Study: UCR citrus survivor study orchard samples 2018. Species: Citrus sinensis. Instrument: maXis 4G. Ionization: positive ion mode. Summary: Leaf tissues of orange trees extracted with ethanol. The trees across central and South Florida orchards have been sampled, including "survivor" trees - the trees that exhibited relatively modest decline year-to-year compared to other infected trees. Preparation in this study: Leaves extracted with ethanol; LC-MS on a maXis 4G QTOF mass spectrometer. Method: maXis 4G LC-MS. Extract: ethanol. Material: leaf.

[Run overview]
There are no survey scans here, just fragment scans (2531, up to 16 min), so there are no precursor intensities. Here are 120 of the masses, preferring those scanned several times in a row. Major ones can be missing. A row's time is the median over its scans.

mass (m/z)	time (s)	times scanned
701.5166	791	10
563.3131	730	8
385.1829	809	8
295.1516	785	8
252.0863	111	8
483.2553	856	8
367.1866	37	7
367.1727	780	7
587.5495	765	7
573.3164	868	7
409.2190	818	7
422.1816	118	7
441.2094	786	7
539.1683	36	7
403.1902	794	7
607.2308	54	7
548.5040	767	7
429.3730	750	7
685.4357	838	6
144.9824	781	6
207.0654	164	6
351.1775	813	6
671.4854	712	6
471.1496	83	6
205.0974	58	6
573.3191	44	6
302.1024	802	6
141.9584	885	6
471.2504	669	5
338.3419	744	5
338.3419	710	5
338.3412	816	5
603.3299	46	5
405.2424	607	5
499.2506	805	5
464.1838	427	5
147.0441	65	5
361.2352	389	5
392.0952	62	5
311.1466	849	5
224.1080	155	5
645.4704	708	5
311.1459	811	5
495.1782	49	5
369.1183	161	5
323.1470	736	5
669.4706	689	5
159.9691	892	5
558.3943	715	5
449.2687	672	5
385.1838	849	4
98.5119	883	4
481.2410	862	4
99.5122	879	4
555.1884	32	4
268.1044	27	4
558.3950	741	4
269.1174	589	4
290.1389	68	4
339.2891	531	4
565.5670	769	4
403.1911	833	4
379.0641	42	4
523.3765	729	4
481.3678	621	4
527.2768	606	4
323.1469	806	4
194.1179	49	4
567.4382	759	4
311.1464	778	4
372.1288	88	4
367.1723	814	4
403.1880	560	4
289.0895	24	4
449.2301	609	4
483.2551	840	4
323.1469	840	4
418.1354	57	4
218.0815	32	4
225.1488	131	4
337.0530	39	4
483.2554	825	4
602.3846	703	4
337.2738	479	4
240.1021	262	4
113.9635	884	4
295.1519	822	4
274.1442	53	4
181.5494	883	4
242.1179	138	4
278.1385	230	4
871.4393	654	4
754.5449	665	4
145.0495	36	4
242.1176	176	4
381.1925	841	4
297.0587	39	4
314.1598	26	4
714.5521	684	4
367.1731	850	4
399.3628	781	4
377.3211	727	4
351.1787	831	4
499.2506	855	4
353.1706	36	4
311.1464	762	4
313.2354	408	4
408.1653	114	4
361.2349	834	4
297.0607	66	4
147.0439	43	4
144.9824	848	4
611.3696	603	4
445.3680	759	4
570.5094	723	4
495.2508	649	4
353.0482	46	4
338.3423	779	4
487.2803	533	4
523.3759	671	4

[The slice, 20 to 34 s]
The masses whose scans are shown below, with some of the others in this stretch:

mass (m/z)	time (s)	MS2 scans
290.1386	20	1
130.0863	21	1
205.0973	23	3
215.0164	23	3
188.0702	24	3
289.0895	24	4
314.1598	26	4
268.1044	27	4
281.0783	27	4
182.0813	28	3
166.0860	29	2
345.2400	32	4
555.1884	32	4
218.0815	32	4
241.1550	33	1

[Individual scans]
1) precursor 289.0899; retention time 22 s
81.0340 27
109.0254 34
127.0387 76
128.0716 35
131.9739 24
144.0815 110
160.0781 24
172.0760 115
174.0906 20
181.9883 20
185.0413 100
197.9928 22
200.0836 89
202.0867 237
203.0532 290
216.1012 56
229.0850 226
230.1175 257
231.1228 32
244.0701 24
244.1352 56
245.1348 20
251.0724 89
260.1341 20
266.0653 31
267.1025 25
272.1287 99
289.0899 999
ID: [M+Na]+ of C10H18O8; a weak lead is CC(C)(OC1OC(CO)C(O)C(O)C1O)C(=O)O or something close to it.

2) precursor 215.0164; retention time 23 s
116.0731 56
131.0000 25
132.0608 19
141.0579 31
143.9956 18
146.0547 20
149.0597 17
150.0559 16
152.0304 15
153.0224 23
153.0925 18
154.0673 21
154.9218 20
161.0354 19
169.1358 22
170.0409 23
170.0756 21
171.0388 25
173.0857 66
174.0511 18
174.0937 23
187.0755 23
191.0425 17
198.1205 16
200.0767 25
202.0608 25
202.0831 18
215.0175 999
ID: Unknown.

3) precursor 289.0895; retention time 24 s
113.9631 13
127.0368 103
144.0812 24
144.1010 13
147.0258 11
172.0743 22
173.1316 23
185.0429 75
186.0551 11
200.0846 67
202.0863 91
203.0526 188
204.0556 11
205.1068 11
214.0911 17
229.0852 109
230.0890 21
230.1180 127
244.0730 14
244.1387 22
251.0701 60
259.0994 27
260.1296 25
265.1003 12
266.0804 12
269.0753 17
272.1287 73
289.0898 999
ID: [M+Na]+ of C10H18O8; a weak lead is CC(C)(OC1OC(CO)C(O)C(O)C1O)C(=O)O or something close to it.

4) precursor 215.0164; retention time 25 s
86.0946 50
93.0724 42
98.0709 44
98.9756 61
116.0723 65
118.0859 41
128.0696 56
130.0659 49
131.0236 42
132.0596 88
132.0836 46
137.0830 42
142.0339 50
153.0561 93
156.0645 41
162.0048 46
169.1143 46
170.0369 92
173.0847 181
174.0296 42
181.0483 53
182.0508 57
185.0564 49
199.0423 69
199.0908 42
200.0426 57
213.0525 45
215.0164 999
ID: No annotation.

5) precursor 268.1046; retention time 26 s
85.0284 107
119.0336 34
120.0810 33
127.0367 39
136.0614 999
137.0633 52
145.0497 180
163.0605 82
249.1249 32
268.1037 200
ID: Likely Adenosine, Nc1ncnc2c1ncn2C1OC(CO)C(O)C1O (C10H13N5O4, [M+H]+).
Structure candidates for C10H13N5O4 [M+H]+, most likely first: Adenosine, Nc1ncnc2c1ncn2C1OC(CO)C(O)C1O (0.77); other (0.23)
Peak formulas, by exact mass: 268.1037: precursor; 163.0605: C7H7N4O+ (C3H7NO3 lost); 145.0497: C6H9O4+ (C4H5N5 lost); 136.0614: C5H6N5+ protonated adenine; 85.0284: C4H5O2+ (C6H9N5O2 lost)

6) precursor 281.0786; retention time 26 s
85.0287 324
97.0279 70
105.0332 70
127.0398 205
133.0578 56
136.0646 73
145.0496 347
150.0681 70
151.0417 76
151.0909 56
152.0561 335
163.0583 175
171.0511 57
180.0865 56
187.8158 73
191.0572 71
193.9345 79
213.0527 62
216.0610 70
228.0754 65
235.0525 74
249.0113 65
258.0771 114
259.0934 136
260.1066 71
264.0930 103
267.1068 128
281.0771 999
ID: Fragments with one fitting formula: 127.0398 C6H7O3+, 85.0287 C4H5O2+.

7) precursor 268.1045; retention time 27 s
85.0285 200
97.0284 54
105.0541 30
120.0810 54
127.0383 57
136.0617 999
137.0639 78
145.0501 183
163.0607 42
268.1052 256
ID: [M+H]+ of C10H13N5O4; best candidate, uncertain: Adenosine, Nc1ncnc2c1ncn2C1OC(CO)C(O)C1O.
Structure candidates for C10H13N5O4 [M+H]+, most likely first: Adenosine, Nc1ncnc2c1ncn2C1OC(CO)C(O)C1O (0.51); other (0.49)
Peak formulas, by exact mass: 268.1052: precursor; 163.0607: C7H7N4O+ (C3H7NO3 lost); 136.0617: C5H6N5+ (C5H8O4 lost); 127.0383: C6H7O3+ (C4H7N5O lost); 120.0810: C8H10N+ (C2H4N4O4 lost); 97.0284: C5H5O2+ (C5H9N5O2 lost); 85.0285: C4H5O2+ (C6H9N5O2 lost)

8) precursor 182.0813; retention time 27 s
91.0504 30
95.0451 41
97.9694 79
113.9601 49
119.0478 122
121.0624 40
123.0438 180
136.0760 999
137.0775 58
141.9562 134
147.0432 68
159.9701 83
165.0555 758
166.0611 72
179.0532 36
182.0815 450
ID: Neutral losses: NH3 to 165.0555, CH2O2 to 136.0760. Formula candidates: C9H12NO3+, score 0.93. The first would be C9H11NO3 as [M+H]+. If C9H12NO3+: assigned ions: 165.0555 C9H9O3+, 147.0432 C9H7O2+, 136.0760 C8H10NO+, 123.0438 C7H7O2+.

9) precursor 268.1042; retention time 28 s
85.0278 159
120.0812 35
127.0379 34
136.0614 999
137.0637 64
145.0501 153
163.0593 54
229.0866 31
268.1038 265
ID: [M+H]+ of C10H13N5O4; best candidate, uncertain: Adenosine, Nc1ncnc2c1ncn2C1OC(CO)C(O)C1O.
Structure candidates for C10H13N5O4 [M+H]+, most likely first: Adenosine, Nc1ncnc2c1ncn2C1OC(CO)C(O)C1O (0.52); other (0.48)
Peak formulas, by exact mass: 268.1038: precursor; 136.0614: C5H6N5+ (C5H8O4 lost); 85.0278: C4H5O2+ (C6H9N5O2 lost)

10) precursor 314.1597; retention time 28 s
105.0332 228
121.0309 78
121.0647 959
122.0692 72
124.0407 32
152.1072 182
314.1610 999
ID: Ion C15H24NO6+, likely [M+H]+ of C15H23NO6; structure open. A better scan would help confirm this.
Structure candidates for C15H23NO6 [M+H]+, most likely first: CNCCc1ccc(OC2OC(CO)C(O)C(O)C2O)cc1 (in silico) (0.15); other (0.85)
Peak formulas, by exact mass: 314.1610: precursor; 152.1072: C9H14NO+ (C6H10O5 lost); 121.0647: C8H9O+ (C7H15NO5 lost); 105.0332: C7H5O+

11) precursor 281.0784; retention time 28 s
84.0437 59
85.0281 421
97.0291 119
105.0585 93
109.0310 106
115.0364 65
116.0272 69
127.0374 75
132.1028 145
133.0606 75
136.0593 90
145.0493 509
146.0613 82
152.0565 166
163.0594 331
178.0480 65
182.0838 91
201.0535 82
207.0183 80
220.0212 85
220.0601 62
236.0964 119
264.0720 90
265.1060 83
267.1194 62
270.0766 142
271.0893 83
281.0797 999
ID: Fragments with one fitting formula: 97.0291 C5H5O2+, 85.0281 C4H5O2+, 84.0437 C4H6NO+.

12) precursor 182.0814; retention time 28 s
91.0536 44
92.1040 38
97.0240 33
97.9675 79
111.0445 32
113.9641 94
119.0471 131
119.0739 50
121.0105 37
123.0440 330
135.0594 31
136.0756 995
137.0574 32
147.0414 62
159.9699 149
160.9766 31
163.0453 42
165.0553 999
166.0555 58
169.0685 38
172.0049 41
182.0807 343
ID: [M+H]+ of C9H11NO3: Tyrosine, NC(Cc1ccc(O)cc1)C(=O)O. Likely class: Carboxylic acids and derivatives. A better scan would help confirm this.
Structure candidates for C9H11NO3 [M+H]+, most likely first: Tyrosine, NC(Cc1ccc(O)cc1)C(=O)O (0.91); other (0.09)
Peak formulas, by exact mass: 182.0807: precursor; 165.0553: C9H9O3+ (NH3 lost); 136.0756: C8H10NO+ tyrosine immonium; 123.0440: C7H7O2+ (C2H5NO lost); 91.0536: C7H7+ benzyl/tropylium

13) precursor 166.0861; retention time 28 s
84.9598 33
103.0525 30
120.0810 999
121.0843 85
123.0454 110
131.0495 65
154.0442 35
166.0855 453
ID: Ion C9H12NO2+, likely [M+H]+ of C9H11NO2; structure open. A better scan would help confirm this.
Structure candidates, most likely first: Cinnamic acid, O=C(O)C=Cc1ccccc1 as [M+NH4]+ (0.09); Phenylalanine, NC(Cc1ccccc1)C(=O)O as [M+H]+ (0.06); other (0.85)
Peak formulas, by exact mass: 166.0855: precursor; 131.0495: C9H7O+ (H2O + NH3 lost); 120.0810: C8H10N+ (CH2O2 lost)

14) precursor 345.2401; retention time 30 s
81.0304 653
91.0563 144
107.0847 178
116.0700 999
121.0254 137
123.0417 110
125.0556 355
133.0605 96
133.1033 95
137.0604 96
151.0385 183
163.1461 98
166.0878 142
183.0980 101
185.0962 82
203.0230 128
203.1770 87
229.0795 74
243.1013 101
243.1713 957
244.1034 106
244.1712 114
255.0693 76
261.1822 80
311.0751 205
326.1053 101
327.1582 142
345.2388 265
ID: Best ion formula, uncertain: C20H34NaO3+. A better scan would help confirm this.

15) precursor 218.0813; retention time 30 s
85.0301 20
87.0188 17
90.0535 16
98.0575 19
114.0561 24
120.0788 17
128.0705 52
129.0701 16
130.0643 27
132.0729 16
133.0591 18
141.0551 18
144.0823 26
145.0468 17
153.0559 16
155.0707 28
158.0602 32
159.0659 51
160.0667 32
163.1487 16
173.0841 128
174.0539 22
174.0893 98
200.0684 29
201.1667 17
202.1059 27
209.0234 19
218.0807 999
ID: Ion C12H12NO3+, likely [M+H]+ of C12H11NO3; structure open.

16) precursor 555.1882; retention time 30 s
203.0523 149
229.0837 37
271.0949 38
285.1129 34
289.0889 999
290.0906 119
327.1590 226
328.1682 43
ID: Best ion formula, uncertain: C20H36NaO16+.
Peak formulas, by exact mass: 289.0889: C10H18NaO8+; 203.0523: C6H12NaO6+

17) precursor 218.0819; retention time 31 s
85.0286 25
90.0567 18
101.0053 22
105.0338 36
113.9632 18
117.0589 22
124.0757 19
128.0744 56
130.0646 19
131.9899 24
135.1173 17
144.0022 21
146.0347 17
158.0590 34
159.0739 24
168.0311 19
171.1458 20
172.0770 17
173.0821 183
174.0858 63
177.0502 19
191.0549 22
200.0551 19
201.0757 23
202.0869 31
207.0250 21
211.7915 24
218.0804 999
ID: Ion C12H12NO3+, likely [M+H]+ of C12H11NO3; structure open.

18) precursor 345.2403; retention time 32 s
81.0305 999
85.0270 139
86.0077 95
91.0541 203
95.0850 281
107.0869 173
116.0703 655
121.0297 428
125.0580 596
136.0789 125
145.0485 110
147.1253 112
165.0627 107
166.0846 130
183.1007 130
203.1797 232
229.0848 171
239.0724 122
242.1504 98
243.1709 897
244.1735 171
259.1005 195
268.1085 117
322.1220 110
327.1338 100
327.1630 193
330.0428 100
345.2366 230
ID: Best ion formula, uncertain: C20H34NaO3+.
Peak formulas, by exact mass: 345.2366: precursor; 243.1709: C15H24NaO+ (C5H10O2 lost); 203.1797: C15H23+ (C5H11NaO3 lost); 183.1007: C10H15O3+ (C10H19Na lost); 125.0580: C5H10NaO2+; 95.0850: C7H11+; 91.0541: C7H7+; 85.0270: C2H6NaO2+; 81.0305: C3H6NaO+

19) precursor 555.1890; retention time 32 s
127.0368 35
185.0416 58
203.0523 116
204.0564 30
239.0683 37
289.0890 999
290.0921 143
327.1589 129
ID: Best ion formula, uncertain: C20H36NaO16+.
Peak formulas, by exact mass: 289.0890: C10H18NaO8+; 203.0523: C6H12NaO6+; 185.0416: C6H10NaO5+

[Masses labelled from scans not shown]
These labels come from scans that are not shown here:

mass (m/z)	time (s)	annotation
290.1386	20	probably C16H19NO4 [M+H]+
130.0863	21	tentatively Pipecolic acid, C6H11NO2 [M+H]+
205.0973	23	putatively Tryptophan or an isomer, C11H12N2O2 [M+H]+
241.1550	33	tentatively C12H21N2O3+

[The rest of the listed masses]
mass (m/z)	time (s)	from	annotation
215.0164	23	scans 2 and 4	unlabelled
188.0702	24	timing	probably [M+H-NH3]+ of the molecule that gives 205.0973 (putatively Tryptophan or an isomer)
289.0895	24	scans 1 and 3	tentatively CC(C)(OC1OC(CO)C(O)C(O)C1O)C(=O)O or an isomer, C10H18O8 [M+Na]+
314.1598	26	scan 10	probably C15H23NO6 [M+H]+
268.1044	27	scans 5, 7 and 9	likely Adenosine, C10H13N5O4 [M+H]+
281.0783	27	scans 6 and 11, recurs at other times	unlabelled (perhaps background, or a peak's tail)
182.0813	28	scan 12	likely Tyrosine, C9H11NO3 [M+H]+
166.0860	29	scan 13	probably C9H11NO2 [M+H]+
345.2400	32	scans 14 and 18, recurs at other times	tentatively C20H34NaO3+ (perhaps background, or a peak's tail)
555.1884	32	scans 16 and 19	tentatively C20H36NaO16+
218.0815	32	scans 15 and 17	probably C12H11NO3 [M+H]+

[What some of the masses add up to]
- At 23 s, 2 masses probably come from one molecule, putatively Tryptophan or an isomer (C11H12N2O2): 205.0973 [M+H]+ and 188.0702 [M+H-NH3]+.